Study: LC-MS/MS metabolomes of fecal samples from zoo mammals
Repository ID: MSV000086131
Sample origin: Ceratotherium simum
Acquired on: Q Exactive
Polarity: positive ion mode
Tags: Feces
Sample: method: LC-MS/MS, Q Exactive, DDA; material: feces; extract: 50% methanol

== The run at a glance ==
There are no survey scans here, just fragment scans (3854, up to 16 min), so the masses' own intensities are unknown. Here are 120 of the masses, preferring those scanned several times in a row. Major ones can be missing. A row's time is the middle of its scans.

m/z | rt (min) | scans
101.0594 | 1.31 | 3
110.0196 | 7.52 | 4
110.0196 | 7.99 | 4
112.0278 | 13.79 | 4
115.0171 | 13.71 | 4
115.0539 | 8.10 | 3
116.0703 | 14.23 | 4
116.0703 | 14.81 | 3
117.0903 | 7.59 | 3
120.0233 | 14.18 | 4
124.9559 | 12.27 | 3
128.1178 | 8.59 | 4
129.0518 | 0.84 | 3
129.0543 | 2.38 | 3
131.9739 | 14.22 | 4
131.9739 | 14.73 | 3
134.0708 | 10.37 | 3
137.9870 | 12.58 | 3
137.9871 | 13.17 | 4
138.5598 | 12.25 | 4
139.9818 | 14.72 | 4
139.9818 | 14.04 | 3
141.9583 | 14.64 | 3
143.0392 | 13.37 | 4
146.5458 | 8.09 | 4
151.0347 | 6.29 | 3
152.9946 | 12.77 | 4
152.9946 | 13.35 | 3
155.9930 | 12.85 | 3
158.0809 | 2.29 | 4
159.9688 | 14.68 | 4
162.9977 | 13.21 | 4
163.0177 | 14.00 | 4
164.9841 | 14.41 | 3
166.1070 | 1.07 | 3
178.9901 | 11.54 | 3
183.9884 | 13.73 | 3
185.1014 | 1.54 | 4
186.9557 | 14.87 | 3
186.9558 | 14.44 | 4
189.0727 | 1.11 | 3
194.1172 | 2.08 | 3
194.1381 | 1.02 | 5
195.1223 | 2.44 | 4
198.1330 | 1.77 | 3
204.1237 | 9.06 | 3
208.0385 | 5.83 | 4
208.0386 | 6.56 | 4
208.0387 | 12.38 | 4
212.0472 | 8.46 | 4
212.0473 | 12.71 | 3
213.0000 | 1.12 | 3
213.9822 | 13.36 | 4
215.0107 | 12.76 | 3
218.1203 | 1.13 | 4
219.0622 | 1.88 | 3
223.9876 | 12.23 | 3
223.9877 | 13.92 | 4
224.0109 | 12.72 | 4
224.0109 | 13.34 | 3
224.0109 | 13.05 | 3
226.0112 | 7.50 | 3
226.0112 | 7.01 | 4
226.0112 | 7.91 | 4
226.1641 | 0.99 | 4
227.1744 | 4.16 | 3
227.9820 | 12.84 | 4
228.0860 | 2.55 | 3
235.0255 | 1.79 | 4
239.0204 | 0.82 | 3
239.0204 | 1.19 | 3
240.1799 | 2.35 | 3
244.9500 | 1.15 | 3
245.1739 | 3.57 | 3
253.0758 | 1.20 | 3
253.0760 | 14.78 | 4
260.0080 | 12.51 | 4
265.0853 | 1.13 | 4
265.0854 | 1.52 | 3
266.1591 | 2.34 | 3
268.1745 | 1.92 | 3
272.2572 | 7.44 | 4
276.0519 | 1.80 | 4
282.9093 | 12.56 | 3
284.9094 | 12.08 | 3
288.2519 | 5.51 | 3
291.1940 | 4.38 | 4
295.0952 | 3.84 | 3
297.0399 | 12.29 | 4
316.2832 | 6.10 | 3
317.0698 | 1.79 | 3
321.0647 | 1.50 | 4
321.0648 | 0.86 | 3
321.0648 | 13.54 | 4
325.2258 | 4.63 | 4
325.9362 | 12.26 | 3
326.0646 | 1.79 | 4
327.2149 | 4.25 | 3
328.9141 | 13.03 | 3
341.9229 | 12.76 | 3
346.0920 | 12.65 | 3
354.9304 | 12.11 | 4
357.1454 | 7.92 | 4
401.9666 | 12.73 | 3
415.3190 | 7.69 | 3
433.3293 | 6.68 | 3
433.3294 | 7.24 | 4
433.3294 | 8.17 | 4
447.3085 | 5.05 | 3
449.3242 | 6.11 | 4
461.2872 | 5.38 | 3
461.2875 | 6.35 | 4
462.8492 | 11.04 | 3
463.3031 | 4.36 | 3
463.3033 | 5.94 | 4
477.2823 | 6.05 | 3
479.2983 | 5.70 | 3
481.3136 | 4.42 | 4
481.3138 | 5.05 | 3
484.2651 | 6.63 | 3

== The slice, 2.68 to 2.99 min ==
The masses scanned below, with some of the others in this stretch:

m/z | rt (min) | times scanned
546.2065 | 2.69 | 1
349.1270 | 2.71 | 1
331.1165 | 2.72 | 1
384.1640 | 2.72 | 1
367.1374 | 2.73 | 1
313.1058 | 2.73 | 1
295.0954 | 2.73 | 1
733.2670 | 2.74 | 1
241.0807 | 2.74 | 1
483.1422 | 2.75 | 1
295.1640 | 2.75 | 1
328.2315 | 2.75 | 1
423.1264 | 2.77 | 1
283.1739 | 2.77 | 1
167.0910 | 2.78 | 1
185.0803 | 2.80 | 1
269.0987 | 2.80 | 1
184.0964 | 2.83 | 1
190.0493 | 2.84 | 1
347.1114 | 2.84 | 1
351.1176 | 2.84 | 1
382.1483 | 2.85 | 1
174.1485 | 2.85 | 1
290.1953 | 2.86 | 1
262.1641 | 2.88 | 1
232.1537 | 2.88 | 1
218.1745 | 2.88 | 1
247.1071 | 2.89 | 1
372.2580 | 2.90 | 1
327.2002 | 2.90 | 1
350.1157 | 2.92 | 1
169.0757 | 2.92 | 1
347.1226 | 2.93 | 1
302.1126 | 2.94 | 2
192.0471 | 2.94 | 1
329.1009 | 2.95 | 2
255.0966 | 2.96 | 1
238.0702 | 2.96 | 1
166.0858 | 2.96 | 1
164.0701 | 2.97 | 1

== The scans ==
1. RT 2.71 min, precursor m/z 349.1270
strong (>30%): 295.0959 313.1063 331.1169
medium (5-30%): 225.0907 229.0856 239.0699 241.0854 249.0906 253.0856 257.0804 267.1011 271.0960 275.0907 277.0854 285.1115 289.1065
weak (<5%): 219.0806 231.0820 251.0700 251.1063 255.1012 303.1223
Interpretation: The ion is C18H21O7+. Estimated probability 1.00.
Annotated peaks:
- 331.1169 = C18H19O6+ (H2O lost)
- 313.1063 = C18H17O5+ (2 H2O lost)
- 295.0959 = C18H15O4+ (3 H2O lost)
- 289.1065 = C16H17O5+ (C2H4O2 lost)
- 285.1115 = C17H17O4+ (CH2O2 + H2O lost)
- 277.0854 = C18H13O3+
- 275.0907 = C15H15O5+ (C3H6O2 lost)
- 271.0960 = C16H15O4+ (C2H6O3 lost)
- 267.1011 = C17H15O3+
- 257.0804 = C15H13O4+ (C3H8O3 lost)
- 255.1012 = C16H15O3+ (C2H6O4 lost)
- 253.0856 = C16H13O3+
- 251.1063 = C17H15O2+
- 249.0906 = C17H13O2+
- 241.0854 = C15H13O3+
- 239.0699 = C15H11O3+
- 229.0856 = C14H13O3+
- 225.0907 = C15H13O2+
- 219.0806 = C16H11O+

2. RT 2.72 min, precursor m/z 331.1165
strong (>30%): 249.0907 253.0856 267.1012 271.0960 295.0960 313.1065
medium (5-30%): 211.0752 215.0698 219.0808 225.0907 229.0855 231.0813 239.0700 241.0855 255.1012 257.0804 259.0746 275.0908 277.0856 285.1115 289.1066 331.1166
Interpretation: The ion is C18H19O6+. Estimated probability 1.00.
Annotated peaks:
- 331.1166 = precursor
- 313.1065 = C18H17O5+ (H2O lost)
- 295.0960 = C18H15O4+ (2 H2O lost)
- 289.1066 = C16H17O5+ (C2H2O lost)
- 285.1115 = C17H17O4+ (CH2O2 lost)
- 277.0856 = C18H13O3+ (3 H2O lost)
- 275.0908 = C15H15O5+ (C3H4O lost)
- 271.0960 = C16H15O4+ (C2H4O2 lost)
- 267.1012 = C17H15O3+ (CH2O2 + H2O lost)
- 259.0746 = C18H11O2+
- 257.0804 = C15H13O4+ (C3H6O2 lost)
- 255.1012 = C16H15O3+ (C2H4O3 lost)
- 253.0856 = C16H13O3+ (C2H6O3 lost)
- 249.0907 = C17H13O2+
- 241.0855 = C15H13O3+ (C3H6O3 lost)
- 239.0700 = C15H11O3+ (C3H8O3 lost)
- 231.0813 = C17H11O+
- 229.0855 = C14H13O3+
- 225.0907 = C15H13O2+
- 219.0808 = C16H11O+
- 215.0698 = C13H11O3+
- 211.0752 = C14H11O2+

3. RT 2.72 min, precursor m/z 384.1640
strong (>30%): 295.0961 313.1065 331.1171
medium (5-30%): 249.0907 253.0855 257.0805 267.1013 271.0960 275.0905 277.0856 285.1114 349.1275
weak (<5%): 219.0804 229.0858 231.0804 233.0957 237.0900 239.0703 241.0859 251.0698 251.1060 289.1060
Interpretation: Likely formula C18H22O8 ([M+NH4]+, ion C18H26NO8+). Estimated probability 0.98.
Annotated peaks:
- 349.1275 = C18H21O7+ (H2O + NH3 lost)
- 331.1171 = C18H19O6+ (2 H2O + NH3 lost)
- 313.1065 = C18H17O5+
- 295.0961 = C18H15O4+
- 289.1060 = C16H17O5+
- 285.1114 = C17H17O4+
- 275.0905 = C15H15O5+
- 271.0960 = C16H15O4+
- 267.1013 = C17H15O3+
- 257.0805 = C15H13O4+
- 253.0855 = C16H13O3+
- 249.0907 = C17H13O2+
- 241.0859 = C15H13O3+
- 239.0703 = C15H11O3+
Possible structures for C18H22O8 [M+NH4]+ (probability):
- 3-[2,3,4-tris(2-carboxyethyl)phenyl]propanoic acid, O=C(O)CCc1ccc(CCC(=O)O)c(CCC(=O)O)c1CCC(=O)O 7%
- OCc1c(-c2c(CO)c(CO)c(CO)c(CO)c2CO)ccc(O)c1O 4%
- not listed 89%

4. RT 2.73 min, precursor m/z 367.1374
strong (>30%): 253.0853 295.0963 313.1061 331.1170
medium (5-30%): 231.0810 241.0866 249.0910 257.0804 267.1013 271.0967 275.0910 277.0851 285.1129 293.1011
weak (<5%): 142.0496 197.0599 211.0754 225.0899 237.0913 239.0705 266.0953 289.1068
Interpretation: Elutes with scan 3, and the two masses fit one molecule, C18H22O8, as [M+NH4]+ there and [M+H]+ here. That would make the ion C18H23O8+.
Annotated peaks:
- 331.1170 = C18H19O6+ (2 H2O lost)
- 313.1061 = C18H17O5+ (3 H2O lost)
- 295.0963 = C18H15O4+
- 293.1011 = C15H17O6+ (C3H6O2 lost)
- 289.1068 = C16H17O5+ (C2H6O3 lost)
- 285.1129 = C17H17O4+
- 277.0851 = C18H13O3+
- 275.0910 = C15H15O5+ (C3H8O3 lost)
- 271.0967 = C16H15O4+
- 267.1013 = C17H15O3+
- 257.0804 = C15H13O4+
- 253.0853 = C16H13O3+
- 249.0910 = C17H13O2+
- 241.0866 = C15H13O3+
- 237.0913 = C16H13O2+
- 231.0810 = C17H11O+
- 197.0599 = C13H9O2+
Possible structures for C18H22O8 [M+H]+ (probability):
- 3-[2,3,4-tris(2-carboxyethyl)phenyl]propanoic acid, O=C(O)CCc1ccc(CCC(=O)O)c(CCC(=O)O)c1CCC(=O)O 7%
- OCc1c(-c2c(CO)c(CO)c(CO)c(CO)c2CO)ccc(O)c1O 4%
- not listed 89%

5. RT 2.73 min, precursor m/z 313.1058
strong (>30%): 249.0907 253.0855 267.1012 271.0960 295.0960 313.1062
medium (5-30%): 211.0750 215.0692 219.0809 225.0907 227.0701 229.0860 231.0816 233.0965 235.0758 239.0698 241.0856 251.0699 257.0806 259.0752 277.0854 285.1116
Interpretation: The ion is C18H17O5+. Estimated probability 1.00.
Annotated peaks:
- 313.1062 = precursor
- 295.0960 = C18H15O4+ (H2O lost)
- 285.1116 = C17H17O4+ (CO lost)
- 277.0854 = C18H13O3+ (2 H2O lost)
- 271.0960 = C16H15O4+ (C2H2O lost)
- 267.1012 = C17H15O3+ (CH2O2 lost)
- 259.0752 = C18H11O2+ (3 H2O lost)
- 257.0806 = C15H13O4+ (C3H4O lost)
- 253.0855 = C16H13O3+ (C2H4O2 lost)
- 251.0699 = C16H11O3+ (C2H6O2 lost)
- 249.0907 = C17H13O2+ (CH2O2 + H2O lost)
- 241.0856 = C15H13O3+ (C3H4O2 lost)
- 239.0698 = C15H11O3+ (C3H6O2 lost)
- 235.0758 = C16H11O2+ (C2H6O3 lost)
- 233.0965 = C17H13O+ (CH4O4 lost)
- 229.0860 = C14H13O3+ (C4H4O2 lost)
- 227.0701 = C14H11O3+ (C4H6O2 lost)
- 225.0907 = C15H13O2+ (C3H4O3 lost)
- 219.0809 = C16H11O+ (C2H6O4 lost)
- 215.0692 = C13H11O3+ (C5H6O2 lost)
- 211.0750 = C14H11O2+

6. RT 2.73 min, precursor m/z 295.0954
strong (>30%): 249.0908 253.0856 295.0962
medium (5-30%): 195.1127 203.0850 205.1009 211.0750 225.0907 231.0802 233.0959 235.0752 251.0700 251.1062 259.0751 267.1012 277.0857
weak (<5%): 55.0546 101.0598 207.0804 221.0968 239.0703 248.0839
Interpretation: The ion is C18H15O4+. Estimated probability 1.00.
Annotated peaks:
- 295.0962 = precursor
- 277.0857 = C18H13O3+ (H2O lost)
- 267.1012 = C17H15O3+ (CO lost)
- 259.0751 = C18H11O2+ (2 H2O lost)
- 253.0856 = C16H13O3+ (C2H2O lost)
- 251.1062 = C17H15O2+ (CO2 lost)
- 251.0700 = C16H11O3+ (C2H4O lost)
- 249.0908 = C17H13O2+ (CH2O2 lost)
- 239.0703 = C15H11O3+ (C3H4O lost)
- 235.0752 = C16H11O2+ (C2H4O2 lost)
- 233.0959 = C17H13O+ (CH2O3 lost)
- 231.0802 = C17H11O+ (CH2O2 + H2O lost)
- 225.0907 = C15H13O2+ (C3H2O2 lost)
- 221.0968 = C16H13O+ (C2H2O3 lost)
- 211.0750 = C14H11O2+ (C4H4O2 lost)
- 207.0804 = C15H11O+ (C3H4O3 lost)
- 205.1009 = C16H13+ (C2H2O4 lost)
- 203.0850 = C16H11+ (C2H4O4 lost)

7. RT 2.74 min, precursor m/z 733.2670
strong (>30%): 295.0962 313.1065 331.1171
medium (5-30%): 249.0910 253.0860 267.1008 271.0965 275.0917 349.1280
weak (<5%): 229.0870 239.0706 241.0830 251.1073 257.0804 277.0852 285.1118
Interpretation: Appears at about the same time as scan 3, and together they fit one molecule, C18H22O8, as [M+NH4]+ there and [2M+H]+ here. The ion is then C36H45O16+.
Annotated peaks:
- 349.1280 = C18H21O7+
- 331.1171 = C18H19O6+
- 313.1065 = C18H17O5+
- 295.0962 = C18H15O4+
- 285.1118 = C17H17O4+
- 275.0917 = C15H15O5+
- 271.0965 = C16H15O4+
- 267.1008 = C17H15O3+
- 253.0860 = C16H13O3+
- 249.0910 = C17H13O2+
Possible structures for C18H22O8 [2M+H]+ (probability):
- 2-[[4-(2,4-dicarboxybutyl)phenyl]methyl]pentanedioic acid, O=C(O)CCC(Cc1ccc(CC(CCC(=O)O)C(=O)O)cc1)C(=O)O 7%
- COc1cc(O)c2c(c1)C1=CC(O)(CC(O)CO)C(O)CC1(C)OC2=O (in silico) 6%
- 3-[2,3,4-tris(2-carboxyethyl)phenyl]propanoic acid, O=C(O)CCc1ccc(CCC(=O)O)c(CCC(=O)O)c1CCC(=O)O 3%
- not listed 84%

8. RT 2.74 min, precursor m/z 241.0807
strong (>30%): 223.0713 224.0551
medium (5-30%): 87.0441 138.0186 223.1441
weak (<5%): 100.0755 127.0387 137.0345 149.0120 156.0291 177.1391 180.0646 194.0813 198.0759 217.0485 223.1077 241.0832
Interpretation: Likely formula C10H12N2O5 ([M+H]+, ion C10H13N2O5+). Estimated probability 0.87.
Annotated peaks:
- 241.0832 = precursor
- 224.0551 = C10H10NO5+ (NH3 lost)
- 223.0713 = C10H11N2O4+ (H2O lost)
- 138.0186 = C6H4NO3+
- 87.0441 = C4H7O2+

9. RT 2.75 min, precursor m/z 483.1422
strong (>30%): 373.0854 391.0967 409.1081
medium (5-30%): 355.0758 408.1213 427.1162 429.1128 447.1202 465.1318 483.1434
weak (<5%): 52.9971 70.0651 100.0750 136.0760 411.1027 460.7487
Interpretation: Formula only (level 4): ion C29H23O7+; adduct uncertain.
Annotated peaks:
- 483.1434 = precursor
- 465.1318 = C29H21O6+ (H2O lost)
- 429.1128 = C29H17O4+ (3 H2O lost)
- 427.1162 = C26H19O6+ (C3H4O lost)
- 411.1027 = C29H15O3+
- 409.1081 = C26H17O5+ (C3H6O2 lost)
- 408.1213 = C23H20O7+•
- 391.0967 = C26H15O4+ (C3H8O3 lost)

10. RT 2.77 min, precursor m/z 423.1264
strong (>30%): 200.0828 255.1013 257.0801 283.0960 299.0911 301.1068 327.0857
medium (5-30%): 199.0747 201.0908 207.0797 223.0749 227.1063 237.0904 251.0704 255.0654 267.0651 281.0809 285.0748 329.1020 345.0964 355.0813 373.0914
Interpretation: Likely formula C20H22O10 ([M+H]+, ion C20H23O10+). Estimated probability 0.98.
Annotated peaks:
- 373.0914 = C19H17O8+
- 355.0813 = C19H15O7+
- 345.0964 = C18H17O7+ (C2H6O3 lost)
- 329.1020 = C18H17O6+ (C2H6O4 lost)
- 327.0857 = C18H15O6+
- 301.1068 = C17H17O5+
- 299.0911 = C17H15O5+
- 285.0748 = C16H13O5+
- 283.0960 = C17H15O4+
- 281.0809 = C17H13O4+
- 257.0801 = C15H13O4+
- 255.1013 = C16H15O3+
- 255.0654 = C15H11O4+
- 237.0904 = C16H13O2+
- 227.1063 = C15H15O2+
- 223.0749 = C15H11O2+
- 207.0797 = C15H11O+
- 201.0908 = C13H13O2+
- 200.0828 = C13H12O2+•
- 199.0747 = C13H11O2+

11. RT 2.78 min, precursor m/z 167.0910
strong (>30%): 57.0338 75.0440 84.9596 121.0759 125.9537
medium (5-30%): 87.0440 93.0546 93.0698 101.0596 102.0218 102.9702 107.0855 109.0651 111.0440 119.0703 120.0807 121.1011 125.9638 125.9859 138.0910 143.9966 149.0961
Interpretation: Likely formula C6H14O5 ([M+H]+, ion C6H15O5+). Estimated probability 0.95.
Annotated peaks:
- 119.0703 = C5H11O3+ (CH4O2 lost)
- 101.0596 = C5H9O2+
- 93.0546 = C3H9O3+ (C3H6O2 lost)
- 87.0440 = C4H7O2+
- 75.0440 = C3H7O2+ (C3H8O3 lost)
- 57.0338 = C3H5O+
Possible structures for C6H14O5 [M+H]+ (probability):
- Diglycerol, OCC(O)COCC(O)CO 41%
- 2-(2,3-dihydroxypropoxy)propane-1,3-diol, OCC(O)COC(CO)CO 4%
- 2-(1,3-dihydroxypropan-2-yloxy)propane-1,3-diol, OCC(CO)OC(CO)CO 3%
- not listed 52%

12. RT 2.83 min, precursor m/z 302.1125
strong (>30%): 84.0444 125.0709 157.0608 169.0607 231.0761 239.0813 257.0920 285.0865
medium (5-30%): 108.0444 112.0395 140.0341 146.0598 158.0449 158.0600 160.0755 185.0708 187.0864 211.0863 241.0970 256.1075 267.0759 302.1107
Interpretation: The ion is C15H16N3O4+. Estimated probability 0.99.
Annotated peaks:
- 302.1107 = precursor
- 285.0865 = C15H13N2O4+ (NH3 lost)
- 267.0759 = C15H11N2O3+ (H2O + NH3 lost)
- 257.0920 = C14H13N2O3+ (CH3NO lost)
- 256.1075 = C14H14N3O2+ (CH2O2 lost)
- 241.0970 = C14H13N2O2+ (CH3NO2 lost)
- 239.0813 = C14H11N2O2+ (CH5NO2 lost)
- 231.0761 = C12H11N2O3+ (C3H5NO lost)
- 211.0863 = C13H11N2O+ (C2H5NO3 lost)
- 187.0864 = C11H11N2O+
- 185.0708 = C11H9N2O+
- 169.0607 = C7H9N2O3+
- 160.0755 = C10H10NO+
- 158.0600 = C10H8NO+
- 158.0449 = C6H8NO4+
- 157.0608 = C6H9N2O3+
- 146.0598 = C9H8NO+
- 140.0341 = C6H6NO3+
- 125.0709 = C6H9N2O+
- 112.0395 = C5H6NO2+
- 108.0444 = C6H6NO+
- 84.0444 = C4H6NO+

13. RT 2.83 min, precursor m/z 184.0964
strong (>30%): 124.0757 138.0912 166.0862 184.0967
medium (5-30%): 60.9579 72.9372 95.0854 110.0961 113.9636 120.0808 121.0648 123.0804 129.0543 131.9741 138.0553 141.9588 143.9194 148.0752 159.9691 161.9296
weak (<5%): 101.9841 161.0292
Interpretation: Likely formula C9H13NO3 ([M+H]+, ion C9H14NO3+). Estimated probability 0.86.
Annotated peaks:
- 184.0967 = precursor
- 166.0862 = C9H12NO2+ (H2O lost)
- 148.0752 = C9H10NO+ (2 H2O lost)
- 138.0912 = C8H12NO+ (CH2O2 lost)
- 138.0553 = C7H8NO2+ (C2H6O lost)
- 129.0543 = C6H9O3+ (C3H5N lost)
- 124.0757 = C7H10NO+ (C2H4O2 lost)
- 123.0804 = C8H11O+ (CH3NO2 lost)
- 121.0648 = C8H9O+ (CH5NO2 lost)
- 120.0808 = C8H10N+ (CH2O2 + H2O lost)
- 110.0961 = C7H12N+ (C2H2O3 lost)
- 95.0854 = C7H11+ (C2H3NO3 lost)

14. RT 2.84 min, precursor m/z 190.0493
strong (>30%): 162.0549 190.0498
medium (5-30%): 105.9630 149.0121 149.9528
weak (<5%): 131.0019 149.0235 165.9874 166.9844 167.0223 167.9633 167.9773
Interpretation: Likely formula C10H7NO3 ([M+H]+, ion C10H8NO3+). Estimated probability 0.97.
Annotated peaks:
- 190.0498 = precursor
- 162.0549 = C9H8NO2+ (CO lost)
- 149.0235 = C8H5O3+ (C2H3N lost)

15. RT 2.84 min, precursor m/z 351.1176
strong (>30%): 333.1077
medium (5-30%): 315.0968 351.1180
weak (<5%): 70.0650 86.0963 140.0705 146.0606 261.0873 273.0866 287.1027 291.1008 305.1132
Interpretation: The ion is C16H19N2O7+. Estimated probability 0.99.
Annotated peaks:
- 351.1180 = precursor
- 333.1077 = C16H17N2O6+ (H2O lost)
- 315.0968 = C16H15N2O5+ (2 H2O lost)
- 287.1027 = C15H15N2O4+ (CH2O2 + H2O lost)
- 273.0866 = C14H13N2O4+ (C2H6O3 lost)

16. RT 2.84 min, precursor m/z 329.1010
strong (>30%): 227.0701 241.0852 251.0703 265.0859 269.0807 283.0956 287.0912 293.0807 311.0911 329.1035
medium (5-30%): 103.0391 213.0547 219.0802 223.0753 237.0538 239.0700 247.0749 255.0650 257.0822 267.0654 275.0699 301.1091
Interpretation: The ion is C18H17O6+. Estimated probability 1.00.
Annotated peaks:
- 329.1035 = precursor
- 311.0911 = C18H15O5+ (H2O lost)
- 293.0807 = C18H13O4+ (2 H2O lost)
- 287.0912 = C16H15O5+ (C2H2O lost)
- 283.0956 = C17H15O4+ (CH2O2 lost)
- 275.0699 = C18H11O3+ (3 H2O lost)
- 269.0807 = C16H13O4+ (C2H4O2 lost)
- 267.0654 = C16H11O4+ (C2H6O2 lost)
- 265.0859 = C17H13O3+ (CH2O2 + H2O lost)
- 255.0650 = C15H11O4+ (C3H6O2 lost)
- 251.0703 = C16H11O3+ (C2H6O3 lost)
- 247.0749 = C17H11O2+
- 241.0852 = C15H13O3+ (C3H4O3 lost)
- 239.0700 = C15H11O3+ (C3H6O3 lost)
- 237.0538 = C15H9O3+ (C3H8O3 lost)
- 227.0701 = C14H11O3+
- 223.0753 = C15H11O2+
- 219.0802 = C16H11O+
- 213.0547 = C13H9O3+
- 103.0391 = C4H7O3+

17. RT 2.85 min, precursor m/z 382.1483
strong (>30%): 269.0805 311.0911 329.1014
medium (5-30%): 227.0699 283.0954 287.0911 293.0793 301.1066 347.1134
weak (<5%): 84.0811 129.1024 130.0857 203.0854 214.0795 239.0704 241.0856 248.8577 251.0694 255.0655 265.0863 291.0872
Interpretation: Likely formula C18H20O8 ([M+NH4]+, ion C18H24NO8+). Estimated probability 0.98.
Annotated peaks:
- 347.1134 = C18H19O7+ (H2O + NH3 lost)
- 329.1014 = C18H17O6+ (2 H2O + NH3 lost)
- 311.0911 = C18H15O5+
- 301.1066 = C17H17O5+
- 287.0911 = C16H15O5+
- 283.0954 = C17H15O4+
- 269.0805 = C16H13O4+

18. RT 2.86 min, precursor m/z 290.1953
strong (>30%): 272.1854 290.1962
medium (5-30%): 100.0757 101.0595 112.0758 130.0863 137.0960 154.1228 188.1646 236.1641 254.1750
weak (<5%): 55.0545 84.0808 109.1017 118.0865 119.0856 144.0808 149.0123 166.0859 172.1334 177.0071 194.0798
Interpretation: Likely formula C14H27NO5 ([M+H]+, ion C14H28NO5+). Estimated probability 0.98.
Annotated peaks:
- 290.1962 = precursor
- 272.1854 = C14H26NO4+ (H2O lost)
- 254.1750 = C14H24NO3+ (2 H2O lost)
- 236.1641 = C14H22NO2+ (3 H2O lost)
- 188.1646 = C10H22NO2+
- 172.1334 = C9H18NO2+
- 154.1228 = C9H16NO+
- 137.0960 = C9H13O+
- 130.0863 = C6H12NO2+
- 119.0856 = C9H11+
- 112.0758 = C6H10NO+
- 101.0595 = C5H9O2+
- 100.0757 = C5H10NO+
- 84.0808 = C5H10N+

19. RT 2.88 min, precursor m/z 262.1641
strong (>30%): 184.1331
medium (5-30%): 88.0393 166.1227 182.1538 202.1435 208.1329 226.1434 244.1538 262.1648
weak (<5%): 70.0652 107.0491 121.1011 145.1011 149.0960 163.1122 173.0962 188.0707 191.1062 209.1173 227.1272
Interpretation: Likely formula C12H23NO5 ([M+H]+, ion C12H24NO5+). Estimated probability 0.96.
Annotated peaks:
- 262.1648 = precursor
- 244.1538 = C12H22NO4+ (H2O lost)
- 226.1434 = C12H20NO3+ (2 H2O lost)
- 208.1329 = C12H18NO2+ (3 H2O lost)
- 202.1435 = C10H20NO3+ (C2H4O2 lost)
- 184.1331 = C10H18NO2+ (C2H6O3 lost)
- 182.1538 = C11H20NO+ (CH4O4 lost)
- 166.1227 = C10H16NO+
- 88.0393 = C3H6NO2+

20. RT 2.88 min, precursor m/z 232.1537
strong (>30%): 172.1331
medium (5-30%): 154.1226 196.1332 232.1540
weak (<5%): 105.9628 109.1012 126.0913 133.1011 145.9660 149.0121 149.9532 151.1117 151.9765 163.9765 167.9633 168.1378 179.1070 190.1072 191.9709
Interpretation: The ion is C11H22NO4+. Estimated probability 1.00.
Annotated peaks:
- 232.1540 = precursor
- 196.1332 = C11H18NO2+ (2 H2O lost)
- 172.1331 = C9H18NO2+ (C2H4O2 lost)
- 154.1226 = C9H16NO+ (C2H6O3 lost)

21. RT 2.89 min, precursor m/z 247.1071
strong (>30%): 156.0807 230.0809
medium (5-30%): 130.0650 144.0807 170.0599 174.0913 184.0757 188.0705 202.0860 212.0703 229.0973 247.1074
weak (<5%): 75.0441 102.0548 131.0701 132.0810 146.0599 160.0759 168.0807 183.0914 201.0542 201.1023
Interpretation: Likely formula C13H14N2O3 ([M+H]+, ion C13H15N2O3+). Estimated probability 0.94.
Annotated peaks:
- 247.1074 = precursor
- 230.0809 = C13H12NO3+ (NH3 lost)
- 229.0973 = C13H13N2O2+ (H2O lost)
- 212.0703 = C13H10NO2+ (H2O + NH3 lost)
- 202.0860 = C12H12NO2+ (CH3NO lost)
- 201.1023 = C12H13N2O+ (CH2O2 lost)
- 188.0705 = C11H10NO2+ (C2H5NO lost)
- 184.0757 = C12H10NO+ (CH5NO2 lost)
- 174.0913 = C11H12NO+ (C2H3NO2 lost)
- 170.0599 = C11H8NO+ (C2H7NO2 lost)
- 168.0807 = C12H10N+ (CH5NO3 lost)
- 156.0807 = C11H10N+ (C2H5NO3 lost)
- 146.0599 = C9H8NO+
- 144.0807 = C10H10N+
- 132.0810 = C9H10N+
- 130.0650 = C9H8N+
Possible structures for C13H14N2O3 [M+H]+ (probability):
- O=C(O)C1Cc2c([nH]c3ccccc23)C(CO)N1 43%
- 2-amino-5-(1H-indol-3-yl)-4-oxopentanoic acid, NC(CC(=O)Cc1c[nH]c2ccccc12)C(=O)O 4%
- not listed 53%

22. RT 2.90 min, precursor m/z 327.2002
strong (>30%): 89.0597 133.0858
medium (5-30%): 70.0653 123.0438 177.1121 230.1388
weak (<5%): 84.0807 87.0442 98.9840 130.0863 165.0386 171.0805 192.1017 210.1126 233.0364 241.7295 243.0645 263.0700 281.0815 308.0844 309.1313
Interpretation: Best structure, with high confidence: heptaethylene glycol, OCCOCCOCCOCCOCCOCCOCCO (C14H30O8, [M+H]+). Estimated probability 0.95.
Annotated peaks:
- 177.1121 = C8H17O4+ (piece *CCOCCOCCOCCO)
- 133.0858 = C6H13O3+ (piece *CCOCCOCCO)
- 123.0438 = C7H7O2+
- 89.0597 = C4H9O2+ (piece *CCOCCO)
Possible structures for C14H30O8 [M+H]+ (probability):
- heptaethylene glycol, OCCOCCOCCOCCOCCOCCOCCO 95%
- not listed 5%

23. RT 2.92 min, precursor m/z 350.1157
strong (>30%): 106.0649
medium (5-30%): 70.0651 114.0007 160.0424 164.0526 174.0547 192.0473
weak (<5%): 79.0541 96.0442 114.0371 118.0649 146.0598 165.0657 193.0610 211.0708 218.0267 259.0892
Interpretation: Level 2: Ampicillin | C16H19N3O4S | [M+H]+ | CC1(C)SC2C(NC(=O)C(N)c3ccccc3)C(=O)N2C1C(=O)O.
Annotated peaks:
- 259.0892 = C14H15N2OS+ (C2H5NO3 lost)
- 218.0267 = C11H8NO2S+
- 211.0708 = C9H11N2O4+
- 193.0610 = C9H9N2O3+
- 192.0473 = C10H10NOS+
- 174.0547 = C10H8NO2+
- 165.0657 = C8H9N2O2+
- 164.0526 = C9H10NS+
- 160.0424 = C6H10NO2S+
- 146.0598 = C9H8NO+
- 118.0649 = C8H8N+
- 114.0371 = C5H8NS+
- 114.0007 = C4H4NOS+
- 106.0649 = C7H8N+ (piece *C(N)c1ccccc1)
- 96.0442 = C5H6NO+
- 79.0541 = C6H7+ (piece *c1ccccc1)
- 70.0651 = C4H8N+

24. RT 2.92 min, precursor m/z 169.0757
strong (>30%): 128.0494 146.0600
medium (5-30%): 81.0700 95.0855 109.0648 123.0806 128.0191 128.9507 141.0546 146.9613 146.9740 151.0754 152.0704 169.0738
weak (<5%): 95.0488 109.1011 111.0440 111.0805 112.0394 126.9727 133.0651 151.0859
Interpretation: Fragments with one fitting formula: 128.0494 C9H6N+. No confident formula. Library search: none.

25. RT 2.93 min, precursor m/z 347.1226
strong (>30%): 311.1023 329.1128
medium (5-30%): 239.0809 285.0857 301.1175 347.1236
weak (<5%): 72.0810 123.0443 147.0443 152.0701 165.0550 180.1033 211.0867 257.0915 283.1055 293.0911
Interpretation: Likely formula C17H18N2O6 ([M+H]+, ion C17H19N2O6+). Estimated probability 0.97.
Annotated peaks:
- 347.1236 = precursor
- 329.1128 = C17H17N2O5+ (H2O lost)
- 311.1023 = C17H15N2O4+ (2 H2O lost)
- 301.1175 = C16H17N2O4+ (CH2O2 lost)
- 293.0911 = C17H13N2O3+ (3 H2O lost)
- 257.0915 = C14H13N2O3+ (C3H6O3 lost)
- 239.0809 = C14H11N2O2+
- 211.0867 = C13H11N2O+
Possible structures for C17H18N2O6 [M+H]+ (probability):
- O=C(O)c1cc2c([nH]c3ccccc32)c(C(O)CC(O)C(O)CO)n1 (in silico) 13%
- O=C(O)C(O)CC(O)C(O)C(O)c1nccc2c1[nH]c1ccccc12 (in silico) 4%
- not listed 83%

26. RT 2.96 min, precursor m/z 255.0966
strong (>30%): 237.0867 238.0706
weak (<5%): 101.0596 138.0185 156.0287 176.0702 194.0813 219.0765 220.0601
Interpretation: The ion is C11H15N2O5+. Estimated probability 1.00.
Annotated peaks:
- 238.0706 = C11H12NO5+ (NH3 lost)
- 237.0867 = C11H13N2O4+ (H2O lost)
- 220.0601 = C11H10NO4+ (H2O + NH3 lost)
- 219.0765 = C11H11N2O3+ (2 H2O lost)
- 138.0185 = C6H4NO3+
- 101.0596 = C5H9O2+

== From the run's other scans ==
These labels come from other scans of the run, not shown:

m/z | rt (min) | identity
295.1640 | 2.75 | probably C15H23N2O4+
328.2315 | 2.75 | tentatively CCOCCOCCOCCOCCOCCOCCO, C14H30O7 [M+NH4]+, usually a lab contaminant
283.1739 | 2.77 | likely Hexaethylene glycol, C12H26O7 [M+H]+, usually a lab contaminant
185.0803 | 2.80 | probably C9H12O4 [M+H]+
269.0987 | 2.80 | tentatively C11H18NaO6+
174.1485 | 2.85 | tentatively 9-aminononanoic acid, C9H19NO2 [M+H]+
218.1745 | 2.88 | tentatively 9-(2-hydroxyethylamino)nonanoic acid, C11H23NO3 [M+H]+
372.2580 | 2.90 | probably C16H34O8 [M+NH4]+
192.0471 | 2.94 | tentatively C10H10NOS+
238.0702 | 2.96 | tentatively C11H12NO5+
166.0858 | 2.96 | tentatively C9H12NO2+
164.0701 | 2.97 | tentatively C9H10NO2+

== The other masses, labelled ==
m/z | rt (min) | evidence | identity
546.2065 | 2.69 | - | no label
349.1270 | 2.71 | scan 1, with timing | probably [M+H-H2O]+ of the molecule that gives 367.1374 (C18H22O8)
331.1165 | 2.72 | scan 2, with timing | probably [M+H-2H2O]+ of the molecule that gives 367.1374 (C18H22O8)
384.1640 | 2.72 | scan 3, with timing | probably [M+NH4]+ of the molecule that gives 367.1374 (C18H22O8)
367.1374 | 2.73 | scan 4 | probably C18H22O8 [M+H]+
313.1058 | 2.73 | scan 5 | C18H17O5+
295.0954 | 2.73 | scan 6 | C18H15O4+
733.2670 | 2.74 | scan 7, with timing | probably [2M+H]+ of the molecule that gives 367.1374 (C18H22O8)
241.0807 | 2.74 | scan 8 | probably C10H12N2O5 [M+H]+
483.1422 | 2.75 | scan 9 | C29H23O7+
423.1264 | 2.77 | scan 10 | probably C20H22O10 [M+H]+
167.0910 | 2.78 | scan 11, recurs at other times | probably C6H14O5 [M+H]+ (perhaps background, or a peak's tail)
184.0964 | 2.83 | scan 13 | probably C9H13NO3 [M+H]+
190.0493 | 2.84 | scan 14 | probably C10H7NO3 [M+H]+
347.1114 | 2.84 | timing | probably [M+H-H2O]+ of the molecule that gives 382.1483 (C18H20O8)
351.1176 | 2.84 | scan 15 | C16H19N2O7+
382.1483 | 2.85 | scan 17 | probably C18H20O8 [M+NH4]+
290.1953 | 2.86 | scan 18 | probably C14H27NO5 [M+H]+
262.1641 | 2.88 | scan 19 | probably C12H23NO5 [M+H]+
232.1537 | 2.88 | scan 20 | C11H22NO4+
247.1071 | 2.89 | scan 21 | probably C13H14N2O3 [M+H]+
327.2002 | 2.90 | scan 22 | heptaethylene glycol, C14H30O8 [M+H]+, usually a lab contaminant
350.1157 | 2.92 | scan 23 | putatively Ampicillin, C16H19N3O4S [M+H]+
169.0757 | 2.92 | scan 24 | no label
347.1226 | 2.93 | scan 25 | probably C17H18N2O6 [M+H]+
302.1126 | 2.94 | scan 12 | C15H16N3O4+
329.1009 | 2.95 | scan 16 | C18H17O6+
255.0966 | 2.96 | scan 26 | C11H15N2O5+

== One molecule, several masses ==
- At 2.73 min, 5 masses probably come from one molecule, C18H22O8: 367.1374 [M+H]+, 384.1640 [M+NH4]+, 349.1270 [M+H-H2O]+, 331.1165 [M+H-2H2O]+ and 733.2670 [2M+H]+.
- At 2.85 min, 2 masses probably come from one molecule, C18H20O8: 382.1483 [M+NH4]+ and 347.1114 [M+H-H2O]+.